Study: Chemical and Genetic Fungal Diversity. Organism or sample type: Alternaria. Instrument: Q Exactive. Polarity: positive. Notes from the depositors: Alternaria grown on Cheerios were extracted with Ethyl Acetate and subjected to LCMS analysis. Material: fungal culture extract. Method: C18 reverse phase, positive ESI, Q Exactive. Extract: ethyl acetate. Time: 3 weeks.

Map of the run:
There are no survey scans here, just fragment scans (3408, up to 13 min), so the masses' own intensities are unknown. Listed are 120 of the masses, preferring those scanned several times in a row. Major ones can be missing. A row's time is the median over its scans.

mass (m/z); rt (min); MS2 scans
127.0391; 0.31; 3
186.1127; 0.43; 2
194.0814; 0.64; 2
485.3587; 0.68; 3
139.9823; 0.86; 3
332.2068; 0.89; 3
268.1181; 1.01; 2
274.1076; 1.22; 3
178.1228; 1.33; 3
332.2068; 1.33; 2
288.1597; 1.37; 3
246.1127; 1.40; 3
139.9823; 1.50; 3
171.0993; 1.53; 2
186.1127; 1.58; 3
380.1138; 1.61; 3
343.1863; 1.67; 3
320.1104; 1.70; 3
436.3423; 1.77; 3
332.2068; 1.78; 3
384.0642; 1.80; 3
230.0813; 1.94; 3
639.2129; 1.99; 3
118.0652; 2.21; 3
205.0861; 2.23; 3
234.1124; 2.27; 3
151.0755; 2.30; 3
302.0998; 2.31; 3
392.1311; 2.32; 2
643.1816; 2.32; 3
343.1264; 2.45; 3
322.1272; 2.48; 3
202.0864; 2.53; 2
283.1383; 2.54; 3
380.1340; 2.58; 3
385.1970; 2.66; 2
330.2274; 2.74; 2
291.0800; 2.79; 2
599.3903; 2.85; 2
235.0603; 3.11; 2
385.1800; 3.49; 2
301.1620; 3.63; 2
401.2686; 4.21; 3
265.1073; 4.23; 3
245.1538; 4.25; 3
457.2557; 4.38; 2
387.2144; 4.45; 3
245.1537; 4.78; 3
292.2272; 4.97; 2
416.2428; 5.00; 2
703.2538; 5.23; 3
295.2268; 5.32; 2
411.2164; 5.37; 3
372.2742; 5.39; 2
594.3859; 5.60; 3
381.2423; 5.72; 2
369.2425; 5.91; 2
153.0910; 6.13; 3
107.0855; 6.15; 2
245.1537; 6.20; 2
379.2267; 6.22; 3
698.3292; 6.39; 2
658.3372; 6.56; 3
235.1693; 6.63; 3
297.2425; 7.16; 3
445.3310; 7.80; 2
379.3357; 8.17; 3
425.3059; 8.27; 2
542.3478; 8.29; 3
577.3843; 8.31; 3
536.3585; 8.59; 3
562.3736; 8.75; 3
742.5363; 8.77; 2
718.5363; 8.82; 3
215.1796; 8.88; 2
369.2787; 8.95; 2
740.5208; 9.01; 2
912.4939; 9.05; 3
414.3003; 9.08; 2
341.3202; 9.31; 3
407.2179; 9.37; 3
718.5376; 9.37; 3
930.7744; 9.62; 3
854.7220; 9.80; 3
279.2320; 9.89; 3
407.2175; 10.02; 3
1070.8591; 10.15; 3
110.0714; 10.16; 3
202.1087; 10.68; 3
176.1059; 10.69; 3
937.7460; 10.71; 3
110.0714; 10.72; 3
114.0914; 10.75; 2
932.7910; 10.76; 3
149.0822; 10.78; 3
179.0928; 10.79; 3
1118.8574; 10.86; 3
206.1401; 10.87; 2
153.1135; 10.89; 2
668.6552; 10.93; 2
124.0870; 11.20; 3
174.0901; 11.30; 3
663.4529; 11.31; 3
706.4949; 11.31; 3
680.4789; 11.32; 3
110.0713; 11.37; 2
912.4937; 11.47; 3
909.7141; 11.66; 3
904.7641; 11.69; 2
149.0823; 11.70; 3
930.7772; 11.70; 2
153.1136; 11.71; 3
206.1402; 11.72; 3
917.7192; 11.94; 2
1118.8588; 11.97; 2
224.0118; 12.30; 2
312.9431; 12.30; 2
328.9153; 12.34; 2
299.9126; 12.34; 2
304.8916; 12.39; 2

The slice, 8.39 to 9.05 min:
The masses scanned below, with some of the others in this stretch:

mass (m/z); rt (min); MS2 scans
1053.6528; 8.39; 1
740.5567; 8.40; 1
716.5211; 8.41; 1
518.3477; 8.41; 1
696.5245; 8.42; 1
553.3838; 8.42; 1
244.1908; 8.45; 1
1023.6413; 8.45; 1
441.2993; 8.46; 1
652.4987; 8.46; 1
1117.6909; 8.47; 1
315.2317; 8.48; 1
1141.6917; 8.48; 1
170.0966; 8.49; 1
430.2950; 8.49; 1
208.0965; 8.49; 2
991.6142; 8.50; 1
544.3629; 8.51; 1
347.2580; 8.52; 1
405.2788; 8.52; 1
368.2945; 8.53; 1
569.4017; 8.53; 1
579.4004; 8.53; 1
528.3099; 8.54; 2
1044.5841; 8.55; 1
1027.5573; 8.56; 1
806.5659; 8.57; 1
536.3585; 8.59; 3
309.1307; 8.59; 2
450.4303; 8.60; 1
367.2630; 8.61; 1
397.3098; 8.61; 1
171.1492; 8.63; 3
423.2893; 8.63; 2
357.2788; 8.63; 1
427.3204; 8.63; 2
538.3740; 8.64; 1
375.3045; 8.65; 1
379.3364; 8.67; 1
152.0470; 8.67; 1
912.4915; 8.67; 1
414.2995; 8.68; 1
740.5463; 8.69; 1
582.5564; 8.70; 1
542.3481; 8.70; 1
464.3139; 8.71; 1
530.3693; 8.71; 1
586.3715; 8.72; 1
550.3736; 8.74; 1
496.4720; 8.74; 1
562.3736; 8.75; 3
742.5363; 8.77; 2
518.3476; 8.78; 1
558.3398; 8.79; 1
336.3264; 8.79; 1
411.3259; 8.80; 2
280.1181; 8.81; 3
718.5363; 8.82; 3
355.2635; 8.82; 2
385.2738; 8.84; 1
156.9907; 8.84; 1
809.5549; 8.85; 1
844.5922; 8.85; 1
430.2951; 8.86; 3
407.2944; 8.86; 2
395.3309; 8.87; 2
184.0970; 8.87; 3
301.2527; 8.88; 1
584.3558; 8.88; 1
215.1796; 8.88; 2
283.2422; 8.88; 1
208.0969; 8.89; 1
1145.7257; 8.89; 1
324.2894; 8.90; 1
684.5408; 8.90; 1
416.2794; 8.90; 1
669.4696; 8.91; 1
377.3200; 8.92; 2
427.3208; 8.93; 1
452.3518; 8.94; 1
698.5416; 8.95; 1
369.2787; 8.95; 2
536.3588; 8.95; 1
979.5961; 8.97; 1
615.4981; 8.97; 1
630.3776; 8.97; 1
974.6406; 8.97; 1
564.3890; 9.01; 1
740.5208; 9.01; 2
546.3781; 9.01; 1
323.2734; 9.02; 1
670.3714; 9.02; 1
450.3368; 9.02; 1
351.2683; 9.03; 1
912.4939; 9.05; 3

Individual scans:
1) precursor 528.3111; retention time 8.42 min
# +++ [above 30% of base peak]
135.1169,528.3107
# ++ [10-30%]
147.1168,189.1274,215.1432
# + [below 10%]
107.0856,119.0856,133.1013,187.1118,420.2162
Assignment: Likely formula C34H41NO4 ([M+H]+, ion C34H42NO4+). (p = 0.95).
Annotated peaks: 107.0856 C8H11+ | 119.0856 C9H11+ | 133.1013 C10H13+ | 135.1169 C10H15+ | 147.1168 C11H15+ | 187.1118 C13H15O+ | 189.1274 C13H17O+ | 215.1432 C15H19O+ | 420.2162 C26H30NO4+ | 528.3107 C34H42NO4+ precursor
Ranked candidates for C34H41NO4 [M+H]+: Phomapyrrolidone B, CC1=CC2(C)C(=C(C)C3C4CC(C)CC(C)C4C4Oc5ccc(cc5)CC5C(O)=NC(=O)C5C(=O)C2C43)C1C (0.10) | none of these (0.90)

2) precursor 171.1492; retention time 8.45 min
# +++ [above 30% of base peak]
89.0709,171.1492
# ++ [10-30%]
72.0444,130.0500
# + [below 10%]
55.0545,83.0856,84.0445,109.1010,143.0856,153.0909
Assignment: Likely formula C9H18N2O ([M+H]+, ion C9H19N2O+). (p = 0.94).
Annotated peaks: 55.0545 C4H7+ | 72.0444 C3H6NO+ (loss of C6H13N) | 83.0856 C6H11+ (loss of C3H8N2O) | 84.0445 C4H6NO+ (loss of C5H13N) | 89.0709 C3H9N2O+ (loss of C6H10) | 171.1492 C9H19N2O+ precursor
Ranked candidates for C9H18N2O [M+H]+: 3-Cyclohexyl-1,1-dimethylurea, CN(C)C(=O)NC1CCCCC1 (0.14) | none of these (0.86)

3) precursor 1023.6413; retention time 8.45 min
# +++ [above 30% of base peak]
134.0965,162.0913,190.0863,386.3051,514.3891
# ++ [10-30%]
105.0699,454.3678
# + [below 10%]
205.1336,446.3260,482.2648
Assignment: Fragments with one fitting formula: 134.0965 C9H12N+, 105.0699 C8H9+. No confident formula. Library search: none.

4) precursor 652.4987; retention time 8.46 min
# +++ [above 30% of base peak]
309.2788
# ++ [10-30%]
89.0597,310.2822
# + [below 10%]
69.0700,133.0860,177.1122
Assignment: [M+NH4]+ of C34H66O10; a weak lead is CCCCCCCCC=CCCCCCCCC(=O)OCCOCCOCCOCCOCCOCCOCCOCCO or something close to it. (p = 0.59). Class: Fatty Acyls.
Annotated peaks: 309.2788 C20H37O2+

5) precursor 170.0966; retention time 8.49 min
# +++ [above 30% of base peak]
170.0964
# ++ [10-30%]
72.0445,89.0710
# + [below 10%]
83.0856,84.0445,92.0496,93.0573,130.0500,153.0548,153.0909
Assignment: The ion is C12H12N+.

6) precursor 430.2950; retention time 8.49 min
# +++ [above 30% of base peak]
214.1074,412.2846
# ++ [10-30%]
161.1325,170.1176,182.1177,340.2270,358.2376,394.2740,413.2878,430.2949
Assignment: Level 2: C26H39NO4 | [M+H]+ | C1(C)(C2C=CC3CC(C)CC(C)C3C2C(=O)c2c(O)c(C(C)CC)n(C)c2O)OC1C.
Annotated peaks: 161.1325 C12H17+ | 170.1176 C9H16NO2+ (piece *c1c(O)c(C(C)CC)n(C)c1O) | 182.1177 C10H16NO2+ | 214.1074 C10H16NO4+ | 340.2270 C22H30NO2+ (loss of C4H10O2) | 358.2376 C22H32NO3+ (piece *C1C=CC2CC(C)CC(C)C2C1C(=O)c1c(O)c(C(C)CC)n(C)c1O) | 394.2740 C26H36NO2+ (loss of 2 H2O) | 412.2846 C26H38NO3+ (loss of H2O) | 430.2949 C26H40NO4+ precursor

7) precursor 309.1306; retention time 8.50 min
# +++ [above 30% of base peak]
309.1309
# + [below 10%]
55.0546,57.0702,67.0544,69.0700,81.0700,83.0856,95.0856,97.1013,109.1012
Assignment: Likely formula C14H22O6 ([M+Na]+, ion C14H22NaO6+). (p = 0.73).
Annotated peaks: 55.0546 C4H7+ | 57.0702 C4H9+ | 67.0544 C5H7+ | 69.0700 C5H9+ | 81.0700 C6H9+ | 83.0856 C6H11+ | 95.0856 C7H11+ | 97.1013 C7H13+ | 109.1012 C8H13+ | 309.1309 C14H22NaO6+ precursor

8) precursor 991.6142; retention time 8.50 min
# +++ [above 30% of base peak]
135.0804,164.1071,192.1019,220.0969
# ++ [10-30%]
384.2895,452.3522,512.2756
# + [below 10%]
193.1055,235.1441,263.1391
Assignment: Fragments with one fitting formula: 164.1071 C10H14NO+, 135.0804 C9H11O+. No confident formula. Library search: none.

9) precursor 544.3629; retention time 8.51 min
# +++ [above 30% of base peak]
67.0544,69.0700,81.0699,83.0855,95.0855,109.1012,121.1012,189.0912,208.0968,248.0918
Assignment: Tentative composition C32H50NO6+. This scan alone may not settle the call. (p = 0.66).
Annotated peaks: 67.0544 C5H7+ | 69.0700 C5H9+ | 81.0699 C6H9+ | 83.0855 C6H11+ | 95.0855 C7H11+ | 109.1012 C8H13+ | 121.1012 C9H13+ | 189.0912 C12H13O2+ | 208.0968 C11H14NO3+ | 248.0918 C13H14NO4+

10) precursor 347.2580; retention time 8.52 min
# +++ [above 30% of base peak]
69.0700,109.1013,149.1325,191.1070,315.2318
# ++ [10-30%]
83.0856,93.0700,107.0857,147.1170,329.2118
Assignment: Likely formula C22H34O3 ([M+H]+, ion C22H35O3+). (p = 0.82).
Annotated peaks: 69.0700 C5H9+ | 83.0856 C6H11+ | 93.0700 C7H9+ | 107.0857 C8H11+ | 109.1013 C8H13+ | 147.1170 C11H15+ | 149.1325 C11H17+ | 191.1070 C12H15O2+ | 315.2318 C21H31O2+ (loss of CH4O)
Ranked candidates for C22H34O3 [M+H]+: Volemolide, COC12CCC3(C)C(CCC3C(C)C=CC(C)C(C)C)C1=CC(=O)O2 (0.43) | COC(=O)C1=CC(=O)CCC2(C)C1CCC2C(C)C=CC(C)C(C)C (0.06) | Demethylincisterol A5, CC(=CC(C)C1CCC2C3=CC(=O)OC3(O)CCC21C)C(C)C(C)C (0.04) | none of these (0.47)

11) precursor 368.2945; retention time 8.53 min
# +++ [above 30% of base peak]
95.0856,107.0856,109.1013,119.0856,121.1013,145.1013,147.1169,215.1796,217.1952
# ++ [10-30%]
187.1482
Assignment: Tentative composition C25H38NO+. (p = 0.79).
Annotated peaks: 95.0856 C7H11+ | 107.0856 C8H11+ | 109.1013 C8H13+ | 119.0856 C9H11+ | 121.1013 C9H13+ | 145.1013 C11H13+ | 147.1169 C11H15+ | 187.1482 C14H19+ | 215.1796 C16H23+ | 217.1952 C16H25+

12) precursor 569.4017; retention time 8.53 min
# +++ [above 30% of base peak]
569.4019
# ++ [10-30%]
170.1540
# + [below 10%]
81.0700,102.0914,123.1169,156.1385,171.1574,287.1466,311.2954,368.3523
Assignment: Tentative composition C30H58NaO8+. Another ion of the same compound would help confirm this.

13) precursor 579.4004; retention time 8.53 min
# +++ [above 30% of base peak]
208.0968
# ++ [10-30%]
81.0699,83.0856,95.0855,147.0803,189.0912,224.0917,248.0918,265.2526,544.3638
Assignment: Likely formula C32H51NO7 ([M+NH4]+, ion C32H55N2O7+). (p = 0.94).
Annotated peaks: 81.0699 C6H9+ | 83.0856 C6H11+ | 95.0855 C7H11+ | 147.0803 C10H11O+ | 189.0912 C12H13O2+ | 208.0968 C11H14NO3+ | 224.0917 C11H14NO4+ | 248.0918 C13H14NO4+ | 265.2526 C18H33O+ | 544.3638 C32H50NO6+ (loss of H2O + NH3)

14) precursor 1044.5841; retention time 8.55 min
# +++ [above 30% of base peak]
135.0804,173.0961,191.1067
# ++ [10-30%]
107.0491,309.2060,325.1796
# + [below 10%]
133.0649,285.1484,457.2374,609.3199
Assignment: Likely formula C63H78O12 ([M+NH4]+, ion C63H82NO12+). (p = 0.77).
Annotated peaks: 107.0491 C7H7O+ | 133.0649 C9H9O+ | 135.0804 C9H11O+ | 173.0961 C12H13O+ | 191.1067 C12H15O2+ | 285.1484 C18H21O3+ | 309.2060 C18H29O4+ | 325.1796 C21H25O3+ | 457.2374 C30H33O4+ | 609.3199 C39H45O6+

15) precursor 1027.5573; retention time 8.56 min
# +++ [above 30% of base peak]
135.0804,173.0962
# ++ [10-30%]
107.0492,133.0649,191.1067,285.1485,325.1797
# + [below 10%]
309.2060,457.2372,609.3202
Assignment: Elutes with scan 14, and the two masses fit one molecule, C63H78O12, as [M+NH4]+ there and [M+H]+ here. So this ion is probably C63H79O12+.
Annotated peaks: 107.0492 C7H7O+ | 133.0649 C9H9O+ | 135.0804 C9H11O+ | 173.0962 C12H13O+ | 191.1067 C12H15O2+ | 285.1485 C18H21O3+ | 309.2060 C18H29O4+ | 325.1797 C21H25O3+ | 457.2372 C30H33O4+ | 609.3202 C39H45O6+

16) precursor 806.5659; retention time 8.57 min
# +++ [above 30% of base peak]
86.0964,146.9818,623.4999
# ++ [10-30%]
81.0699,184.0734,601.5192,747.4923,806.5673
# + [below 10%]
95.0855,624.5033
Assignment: Likely formula C44H82NO8P ([M+Na]+, ion C44H82NNaO8P+). (p = 0.84).
Annotated peaks: 81.0699 C6H9+ | 86.0964 C5H12N+ | 95.0855 C7H11+ | 146.9818 C2H5NaO4P+ | 747.4923 C41H73NaO8P+ (loss of C3H9N) | 806.5673 C44H82NNaO8P+ precursor

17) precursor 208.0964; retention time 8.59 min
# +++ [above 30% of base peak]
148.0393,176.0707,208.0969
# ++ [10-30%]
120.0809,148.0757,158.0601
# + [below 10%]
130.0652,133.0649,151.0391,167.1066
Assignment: Likely formula C11H13NO3 ([M+H]+, ion C11H14NO3+). (p = 0.80).
Annotated peaks: 120.0809 C8H10N+ (loss of C3H4O3) | 130.0652 C9H8N+ (loss of C2H6O3) | 133.0649 C9H9O+ (loss of C2H5NO2) | 148.0393 C8H6NO2+ (loss of C3H8O) | 148.0757 C9H10NO+ (loss of C2H4O2) | 151.0391 C8H7O3+ (loss of C3H7N) | 158.0601 C10H8NO+ | 176.0707 C10H10NO2+ (loss of CH4O) | 208.0969 C11H14NO3+ precursor

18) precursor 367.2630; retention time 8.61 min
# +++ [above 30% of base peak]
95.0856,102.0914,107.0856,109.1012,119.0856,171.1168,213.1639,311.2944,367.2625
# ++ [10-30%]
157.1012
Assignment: Fragments with one fitting formula: 171.1168 C13H15+, 157.1012 C12H13+, 119.0856 C9H11+, 109.1012 C8H13+, 107.0856 C8H11+, 102.0914 C5H12NO+, 95.0856 C7H11+. No confident formula. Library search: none.

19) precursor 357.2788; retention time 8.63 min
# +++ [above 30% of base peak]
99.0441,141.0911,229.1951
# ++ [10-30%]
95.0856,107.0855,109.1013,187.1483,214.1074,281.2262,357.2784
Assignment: Tentative composition C24H37O2+. (p = 0.78).
Annotated peaks: 95.0856 C7H11+ | 99.0441 C5H7O2+ | 107.0855 C8H11+ | 109.1013 C8H13+ | 141.0911 C8H13O2+ | 187.1483 C14H19+ | 229.1951 C17H25+ | 281.2262 C21H29+ (loss of C3H8O2) | 357.2784 C24H37O2+ precursor

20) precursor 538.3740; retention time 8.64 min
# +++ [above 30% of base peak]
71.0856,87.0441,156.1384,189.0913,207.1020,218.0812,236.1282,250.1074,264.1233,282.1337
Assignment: The ion is C30H52NO7+. (p = 0.98).
Annotated peaks: 71.0856 C5H11+ | 87.0441 C4H7O2+ | 156.1384 C9H18NO+ | 189.0913 C12H13O2+ | 207.1020 C12H15O3+ | 218.0812 C12H12NO3+ | 236.1282 C13H18NO3+ | 250.1074 C13H16NO4+ | 264.1233 C14H18NO4+ | 282.1337 C14H20NO5+

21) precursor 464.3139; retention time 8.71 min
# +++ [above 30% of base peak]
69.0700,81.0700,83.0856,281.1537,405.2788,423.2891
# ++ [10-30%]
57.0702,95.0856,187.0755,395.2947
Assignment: Tentative composition C30H42NO3+. Another ion of the same compound would help confirm this. (p = 0.56).
Annotated peaks: 57.0702 C4H9+ | 69.0700 C5H9+ | 81.0700 C6H9+ | 83.0856 C6H11+ | 95.0856 C7H11+ | 187.0755 C12H11O2+ | 281.1537 C19H21O2+ | 395.2947 C27H39O2+ (loss of C3H3NO) | 405.2788 C28H37O2+ (loss of C2H5NO) | 423.2891 C28H39O3+ (loss of C2H3N)

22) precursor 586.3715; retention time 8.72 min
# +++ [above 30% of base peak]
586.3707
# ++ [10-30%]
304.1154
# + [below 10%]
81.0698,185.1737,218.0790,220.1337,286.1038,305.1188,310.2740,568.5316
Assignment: Tentative composition C32H53NNaO7+. Another ion of the same compound would help confirm this. (p = 0.86).
Annotated peaks: 81.0698 C6H9+ | 218.0790 C10H13NNaO3+ | 220.1337 C13H18NO2+ | 304.1154 C14H19NNaO5+ | 310.2740 C19H36NO2+ | 586.3707 C32H53NNaO7+ precursor

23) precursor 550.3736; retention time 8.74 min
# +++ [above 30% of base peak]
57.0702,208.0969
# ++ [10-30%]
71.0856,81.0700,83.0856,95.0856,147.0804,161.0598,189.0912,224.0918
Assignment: Tentative composition C31H52NO7+. (p = 0.80).
Annotated peaks: 57.0702 C4H9+ | 71.0856 C5H11+ | 81.0700 C6H9+ | 83.0856 C6H11+ | 95.0856 C7H11+ | 147.0804 C10H11O+ | 161.0598 C10H9O2+ | 189.0912 C12H13O2+ | 208.0969 C11H14NO3+ | 224.0918 C11H14NO4+

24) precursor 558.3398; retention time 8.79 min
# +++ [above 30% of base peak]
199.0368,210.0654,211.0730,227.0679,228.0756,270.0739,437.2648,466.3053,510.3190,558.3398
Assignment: Likely formula C30H49NO7 ([M+Na]+, ion C30H49NNaO7+). Another ion of the same compound would help confirm this. (p = 0.80).
Annotated peaks: 199.0368 C10H8NaO3+ | 210.0654 C12H11NaO2+• | 211.0730 C12H12NaO2+ | 227.0679 C12H12NaO3+ | 228.0756 C12H13NaO3+• | 270.0739 C13H13NNaO4+ | 437.2648 C26H38NaO4+ | 466.3053 C28H43NaO4+• | 510.3190 C29H45NNaO5+ (loss of CH4O2) | 558.3398 C30H49NNaO7+ precursor

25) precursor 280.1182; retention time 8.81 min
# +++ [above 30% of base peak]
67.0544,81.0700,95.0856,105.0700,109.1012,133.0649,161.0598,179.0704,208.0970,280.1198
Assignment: Tentative composition C14H18NO5+. (p = 0.64).
Annotated peaks: 67.0544 C5H7+ | 81.0700 C6H9+ | 95.0856 C7H11+ | 105.0700 C8H9+ | 109.1012 C8H13+ | 133.0649 C9H9O+ | 161.0598 C10H9O2+ | 179.0704 C10H11O3+ | 208.0970 C11H14NO3+ (loss of C3H4O2) | 280.1198 C14H18NO5+ precursor

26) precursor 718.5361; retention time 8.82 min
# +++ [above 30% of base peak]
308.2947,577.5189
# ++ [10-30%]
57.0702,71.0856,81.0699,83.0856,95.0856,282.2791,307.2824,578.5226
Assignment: phosphatidylethanolamine; PE 34:1; C39H76NO8P; [M+H]+.
Annotated peaks: 57.0702 C4H9+ | 71.0856 C5H11+ | 81.0699 C6H9+ | 83.0856 C6H11+ | 95.0856 C7H11+ | 282.2791 C18H36NO+ | 308.2947 C20H38NO+ | 577.5189 C37H69O4+

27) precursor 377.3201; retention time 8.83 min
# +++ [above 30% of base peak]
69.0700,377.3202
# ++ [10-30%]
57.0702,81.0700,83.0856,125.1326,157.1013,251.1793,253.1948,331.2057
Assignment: The ion is C28H41+. (p = 1.00).
Annotated peaks: 57.0702 C4H9+ | 69.0700 C5H9+ | 81.0700 C6H9+ | 83.0856 C6H11+ | 125.1326 C9H17+ | 157.1013 C12H13+ | 251.1793 C19H23+ | 253.1948 C19H25+ | 377.3202 C28H41+ precursor

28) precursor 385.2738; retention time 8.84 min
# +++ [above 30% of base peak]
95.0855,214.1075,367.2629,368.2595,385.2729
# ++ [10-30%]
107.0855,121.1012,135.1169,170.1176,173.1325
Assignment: The ion is C25H37O3+. (p = 0.93).
Annotated peaks: 95.0855 C7H11+ | 107.0855 C8H11+ | 121.1012 C9H13+ | 135.1169 C10H15+ | 173.1325 C13H17+ | 367.2629 C25H35O2+ (loss of H2O) | 385.2729 C25H37O3+ precursor

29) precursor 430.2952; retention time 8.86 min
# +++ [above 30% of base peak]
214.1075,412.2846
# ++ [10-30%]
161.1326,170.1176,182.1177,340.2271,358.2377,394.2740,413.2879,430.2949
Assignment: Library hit: CCC(C)c1c(O)c(C(=O)C2C3C(C)CC(C)CC3C=CC2C2(C)OC2C)c(O)n1C; C26H39NO4; [M+H]+.
Annotated peaks: 161.1326 C12H17+ | 170.1176 C9H16NO2+ (piece *c1c(O)c(C(C)CC)n(C)c1O) | 182.1177 C10H16NO2+ | 214.1075 C10H16NO4+ | 340.2271 C22H30NO2+ (loss of C4H10O2) | 358.2377 C22H32NO3+ (piece *C1C=CC2CC(C)CC(C)C2C1C(=O)c1c(O)c(C(C)CC)n(C)c1O) | 394.2740 C26H36NO2+ (loss of 2 H2O) | 412.2846 C26H38NO3+ (loss of H2O) | 430.2949 C26H40NO4+ precursor

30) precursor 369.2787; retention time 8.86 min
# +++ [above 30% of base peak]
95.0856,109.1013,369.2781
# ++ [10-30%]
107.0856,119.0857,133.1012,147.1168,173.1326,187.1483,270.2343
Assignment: The ion is C25H37O2+. (p = 1.00).
Annotated peaks: 95.0856 C7H11+ | 107.0856 C8H11+ | 109.1013 C8H13+ | 119.0857 C9H11+ | 133.1012 C10H13+ | 147.1168 C11H15+ | 173.1326 C13H17+ | 187.1483 C14H19+ | 270.2343 C20H30+• | 369.2781 C25H37O2+ precursor

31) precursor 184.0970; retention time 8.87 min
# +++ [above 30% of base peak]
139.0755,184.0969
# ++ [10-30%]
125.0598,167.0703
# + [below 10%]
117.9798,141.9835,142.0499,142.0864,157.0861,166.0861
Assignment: The ion is C9H14NO3+. (p = 0.99).
Annotated peaks: 125.0598 C7H9O2+ (loss of C2H5NO) | 139.0755 C8H11O2+ (loss of CH3NO) | 142.0499 C6H8NO3+ (loss of C3H6) | 142.0864 C7H12NO2+ (loss of C2H2O) | 157.0861 C8H13O3+ (loss of HCN) | 166.0861 C9H12NO2+ (loss of H2O) | 167.0703 C9H11O3+ (loss of NH3) | 184.0969 C9H14NO3+ precursor
Ranked candidates for C9H13NO3 [M+H]+: 3-Aipta, CC(=O)C1=C(O)C(C(C)C)NC1=O (0.10) | none of these (0.90)

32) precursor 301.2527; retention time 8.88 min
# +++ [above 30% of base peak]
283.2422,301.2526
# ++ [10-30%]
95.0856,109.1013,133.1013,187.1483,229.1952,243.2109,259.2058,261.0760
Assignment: The ion is C21H33O+. (p = 0.99).
Annotated peaks: 95.0856 C7H11+ | 109.1013 C8H13+ | 133.1013 C10H13+ | 187.1483 C14H19+ | 229.1952 C17H25+ (loss of C4H8O) | 243.2109 C18H27+ (loss of C3H6O) | 259.2058 C18H27O+ (loss of C3H6) | 283.2422 C21H31+ (loss of H2O) | 301.2526 C21H33O+ precursor

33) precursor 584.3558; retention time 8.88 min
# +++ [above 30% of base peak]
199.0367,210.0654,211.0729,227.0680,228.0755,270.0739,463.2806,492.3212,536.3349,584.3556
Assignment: The ion is C32H51NNaO7+. Another ion of the same compound would help confirm this. (p = 0.92).
Annotated peaks: 199.0367 C10H8NaO3+ | 210.0654 C12H11NaO2+• | 211.0729 C12H12NaO2+ | 227.0680 C12H12NaO3+ | 228.0755 C12H13NaO3+• | 270.0739 C13H13NNaO4+ | 463.2806 C28H40NaO4+ | 492.3212 C30H45NaO4+• | 536.3349 C31H47NNaO5+ (loss of CH4O2) | 584.3556 C32H51NNaO7+ precursor

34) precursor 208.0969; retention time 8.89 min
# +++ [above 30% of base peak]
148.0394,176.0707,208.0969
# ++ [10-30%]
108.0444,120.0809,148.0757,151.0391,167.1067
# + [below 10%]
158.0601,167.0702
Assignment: The ion is C11H14NO3+. (p = 0.99).
Annotated peaks: 108.0444 C6H6NO+ | 120.0809 C8H10N+ (loss of C3H4O3) | 148.0394 C8H6NO2+ (loss of C3H8O) | 148.0757 C9H10NO+ (loss of C2H4O2) | 151.0391 C8H7O3+ (loss of C3H7N) | 158.0601 C10H8NO+ | 167.0702 C9H11O3+ (loss of C2H3N) | 176.0707 C10H10NO2+ (loss of CH4O) | 208.0969 C11H14NO3+ precursor

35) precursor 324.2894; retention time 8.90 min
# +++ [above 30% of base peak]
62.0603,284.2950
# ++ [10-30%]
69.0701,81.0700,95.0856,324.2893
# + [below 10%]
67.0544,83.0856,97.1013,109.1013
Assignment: NAE 18:2, C20H37NO2, [M+H]+; N-acylethanolamine by its class-specific fragments.
Annotated peaks: 62.0603 C2H8NO+ | 67.0544 C5H7+ | 69.0701 C5H9+ | 81.0700 C6H9+ | 83.0856 C6H11+ | 95.0856 C7H11+ | 97.1013 C7H13+ | 109.1013 C8H13+ | 324.2893 C20H38NO2+ precursor

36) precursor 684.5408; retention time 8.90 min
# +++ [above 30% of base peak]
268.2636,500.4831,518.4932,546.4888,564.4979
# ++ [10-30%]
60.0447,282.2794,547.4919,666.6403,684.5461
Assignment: Tentative composition C39H74NO8+. (p = 0.77).
Annotated peaks: 60.0447 C2H6NO+ | 268.2636 C17H34NO+ | 282.2794 C18H36NO+ | 500.4831 C34H62NO+ | 518.4932 C34H64NO2+ | 546.4888 C35H64NO3+ | 564.4979 C35H66NO4+ | 684.5461 C39H74NO8+ precursor

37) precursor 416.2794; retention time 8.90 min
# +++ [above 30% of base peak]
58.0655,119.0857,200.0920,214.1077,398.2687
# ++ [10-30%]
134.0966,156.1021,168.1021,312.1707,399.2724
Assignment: Likely formula C25H37NO4 ([M+H]+, ion C25H38NO4+). (p = 0.98).
Annotated peaks: 58.0655 C3H8N+ | 119.0857 C9H11+ | 134.0966 C9H12N+ | 156.1021 C8H14NO2+ | 168.1021 C9H14NO2+ | 200.0920 C9H14NO4+ | 214.1077 C10H16NO4+ | 398.2687 C25H36NO3+ (loss of H2O)
Ranked candidates for C25H37NO4 [M+H]+: CC1CC(C)C2C(C=CC(C3(C)OC3C)C2C(=O)C2=C(O)C(C(C)C)N(C)C2=O)C1 (0.27) | none of these (0.73)

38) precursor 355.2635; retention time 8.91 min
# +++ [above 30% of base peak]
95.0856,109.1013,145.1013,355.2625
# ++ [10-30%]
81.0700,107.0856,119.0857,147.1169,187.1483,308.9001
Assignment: The ion is C24H35O2+. (p = 1.00).
Annotated peaks: 81.0700 C6H9+ | 95.0856 C7H11+ | 107.0856 C8H11+ | 109.1013 C8H13+ | 119.0857 C9H11+ | 145.1013 C11H13+ | 147.1169 C11H15+ | 187.1483 C14H19+ | 355.2625 C24H35O2+ precursor

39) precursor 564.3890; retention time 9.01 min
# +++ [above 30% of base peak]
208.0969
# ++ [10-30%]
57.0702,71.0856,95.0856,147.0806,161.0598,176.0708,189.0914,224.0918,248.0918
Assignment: Tentative composition C32H54NO7+. (p = 0.63).
Annotated peaks: 57.0702 C4H9+ | 71.0856 C5H11+ | 95.0856 C7H11+ | 147.0806 C10H11O+ | 161.0598 C10H9O2+ | 176.0708 C10H10NO2+ | 189.0914 C12H13O2+ | 208.0969 C11H14NO3+ | 224.0918 C11H14NO4+ | 248.0918 C13H14NO4+

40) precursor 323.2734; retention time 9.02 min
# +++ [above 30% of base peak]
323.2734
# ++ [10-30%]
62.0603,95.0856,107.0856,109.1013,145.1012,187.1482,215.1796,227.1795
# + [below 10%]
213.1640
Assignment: The ion is C24H35+. (p = 0.94).
Annotated peaks: 95.0856 C7H11+ | 107.0856 C8H11+ | 109.1013 C8H13+ | 145.1012 C11H13+ | 187.1482 C14H19+ | 213.1640 C16H21+ | 215.1796 C16H23+ | 227.1795 C17H23+ (loss of C7H12) | 323.2734 C24H35+ precursor

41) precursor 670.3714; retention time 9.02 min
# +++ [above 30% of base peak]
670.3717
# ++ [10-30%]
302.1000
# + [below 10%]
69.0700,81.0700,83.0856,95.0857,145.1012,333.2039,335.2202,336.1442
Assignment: Fragments with one fitting formula: 145.1012 C11H13+, 95.0857 C7H11+, 83.0856 C6H11+, 81.0700 C6H9+, 69.0700 C5H9+. No confident formula. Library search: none.

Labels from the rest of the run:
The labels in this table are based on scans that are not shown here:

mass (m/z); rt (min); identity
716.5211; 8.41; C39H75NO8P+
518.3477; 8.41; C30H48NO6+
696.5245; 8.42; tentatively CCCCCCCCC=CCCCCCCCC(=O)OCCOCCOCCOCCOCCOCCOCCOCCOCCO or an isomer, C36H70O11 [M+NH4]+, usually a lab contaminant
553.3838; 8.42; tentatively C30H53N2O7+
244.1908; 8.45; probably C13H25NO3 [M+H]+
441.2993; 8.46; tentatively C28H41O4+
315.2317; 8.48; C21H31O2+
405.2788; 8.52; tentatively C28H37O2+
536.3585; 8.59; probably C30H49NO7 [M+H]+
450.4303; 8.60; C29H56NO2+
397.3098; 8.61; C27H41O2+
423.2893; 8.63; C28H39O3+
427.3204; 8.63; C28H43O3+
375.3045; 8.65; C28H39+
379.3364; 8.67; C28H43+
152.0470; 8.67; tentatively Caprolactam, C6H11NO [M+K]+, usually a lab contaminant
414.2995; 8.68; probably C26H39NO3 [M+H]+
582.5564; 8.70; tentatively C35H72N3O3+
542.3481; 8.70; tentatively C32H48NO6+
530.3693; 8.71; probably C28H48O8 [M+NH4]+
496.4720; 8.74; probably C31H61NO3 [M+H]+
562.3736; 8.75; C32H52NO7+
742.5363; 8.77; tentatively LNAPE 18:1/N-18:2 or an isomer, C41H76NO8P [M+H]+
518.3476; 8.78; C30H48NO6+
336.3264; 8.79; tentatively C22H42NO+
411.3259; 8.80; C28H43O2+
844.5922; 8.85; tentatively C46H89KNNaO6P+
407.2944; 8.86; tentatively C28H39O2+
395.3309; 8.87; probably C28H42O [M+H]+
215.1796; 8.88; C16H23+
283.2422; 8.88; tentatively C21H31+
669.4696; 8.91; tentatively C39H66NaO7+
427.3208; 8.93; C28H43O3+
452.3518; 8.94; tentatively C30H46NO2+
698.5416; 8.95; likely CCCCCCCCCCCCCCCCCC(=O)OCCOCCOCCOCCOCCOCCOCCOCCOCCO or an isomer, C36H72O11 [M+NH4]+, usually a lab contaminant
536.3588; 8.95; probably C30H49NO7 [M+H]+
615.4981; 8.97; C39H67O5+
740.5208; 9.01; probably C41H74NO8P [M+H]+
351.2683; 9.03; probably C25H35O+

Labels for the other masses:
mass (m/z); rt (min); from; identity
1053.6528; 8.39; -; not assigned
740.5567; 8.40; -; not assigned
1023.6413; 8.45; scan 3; not assigned
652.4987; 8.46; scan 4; tentatively CCCCCCCCC=CCCCCCCCC(=O)OCCOCCOCCOCCOCCOCCOCCOCCO or an isomer, C34H66O10 [M+NH4]+, usually a lab contaminant
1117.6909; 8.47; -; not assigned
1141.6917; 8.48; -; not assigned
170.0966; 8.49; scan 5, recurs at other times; probably C12H12N+ (perhaps background, or a peak's tail)
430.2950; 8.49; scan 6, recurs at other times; putatively CCC(C)c1c(O)c(C(=O)C2C3C(C)CC(C)CC3C=CC2C2(C)OC2C)c(O)n1C, C26H39NO4 [M+H]+ (perhaps background, or a peak's tail)
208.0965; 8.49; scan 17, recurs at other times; probably C11H13NO3 [M+H]+ (perhaps background, or a peak's tail)
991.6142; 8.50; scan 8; not assigned
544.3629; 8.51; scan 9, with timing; probably [M+H-H2O]+ of the molecule that gives 579.4004 (C32H51NO7)
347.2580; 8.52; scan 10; probably C22H34O3 [M+H]+
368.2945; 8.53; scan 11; tentatively C25H38NO+
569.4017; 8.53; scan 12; tentatively C30H58NaO8+
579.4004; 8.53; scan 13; probably C32H51NO7 [M+NH4]+
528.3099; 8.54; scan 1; probably C34H41NO4 [M+H]+
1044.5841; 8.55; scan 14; probably C63H78O12 [M+NH4]+
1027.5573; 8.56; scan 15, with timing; probably [M+H]+ of the molecule that gives 1044.5841 (C63H78O12)
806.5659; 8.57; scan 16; probably C44H82NO8P [M+Na]+
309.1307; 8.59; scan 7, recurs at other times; probably C14H22O6 [M+Na]+ (perhaps background, or a peak's tail)
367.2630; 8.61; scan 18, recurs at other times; not assigned (perhaps background, or a peak's tail)
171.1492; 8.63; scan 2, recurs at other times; probably C9H18N2O [M+H]+ (perhaps background, or a peak's tail)
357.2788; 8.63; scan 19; tentatively C24H37O2+
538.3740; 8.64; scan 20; C30H52NO7+
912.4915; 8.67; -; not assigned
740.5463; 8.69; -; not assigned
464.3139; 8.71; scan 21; tentatively C30H42NO3+
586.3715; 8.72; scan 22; tentatively C32H53NNaO7+
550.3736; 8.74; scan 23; tentatively C31H52NO7+
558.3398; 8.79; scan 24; probably C30H49NO7 [M+Na]+
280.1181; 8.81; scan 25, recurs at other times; tentatively C14H18NO5+ (perhaps background, or a peak's tail)
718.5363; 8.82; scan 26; PE 34:1, C39H76NO8P [M+H]+
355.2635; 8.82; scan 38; C24H35O2+
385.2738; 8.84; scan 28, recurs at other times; C25H37O3+ (perhaps background, or a peak's tail)
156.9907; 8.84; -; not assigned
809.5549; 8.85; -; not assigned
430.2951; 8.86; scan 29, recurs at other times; putatively CCC(C)c1c(O)c(C(=O)C2C3C(C)CC(C)CC3C=CC2C2(C)OC2C)c(O)n1C, C26H39NO4 [M+H]+ (perhaps background, or a peak's tail)
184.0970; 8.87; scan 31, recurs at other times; C9H14NO3+ (perhaps background, or a peak's tail)
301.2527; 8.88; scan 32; C21H33O+
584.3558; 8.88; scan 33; probably C32H51NNaO7+
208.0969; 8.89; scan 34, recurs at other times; C11H14NO3+ (perhaps background, or a peak's tail)
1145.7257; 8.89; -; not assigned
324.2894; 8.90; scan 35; NAE 18:2, C20H37NO2 [M+H]+
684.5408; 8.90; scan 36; tentatively C39H74NO8+
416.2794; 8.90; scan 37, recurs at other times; probably C25H37NO4 [M+H]+ (perhaps background, or a peak's tail)
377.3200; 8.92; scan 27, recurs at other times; C28H41+ (perhaps background, or a peak's tail)
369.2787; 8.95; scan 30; C25H37O2+
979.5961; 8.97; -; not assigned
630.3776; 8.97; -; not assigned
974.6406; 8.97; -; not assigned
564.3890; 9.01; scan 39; tentatively C32H54NO7+
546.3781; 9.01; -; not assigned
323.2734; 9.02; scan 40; C24H35+
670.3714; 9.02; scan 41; not assigned
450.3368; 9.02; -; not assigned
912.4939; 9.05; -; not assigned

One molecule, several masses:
- At 8.53 min, 2 masses probably come from one molecule, C32H51NO7: 579.4004 [M+NH4]+ and 544.3629 [M+H-H2O]+.
- At 8.55 min, 2 masses probably come from one molecule, C63H78O12: 1044.5841 [M+NH4]+ and 1027.5573 [M+H]+.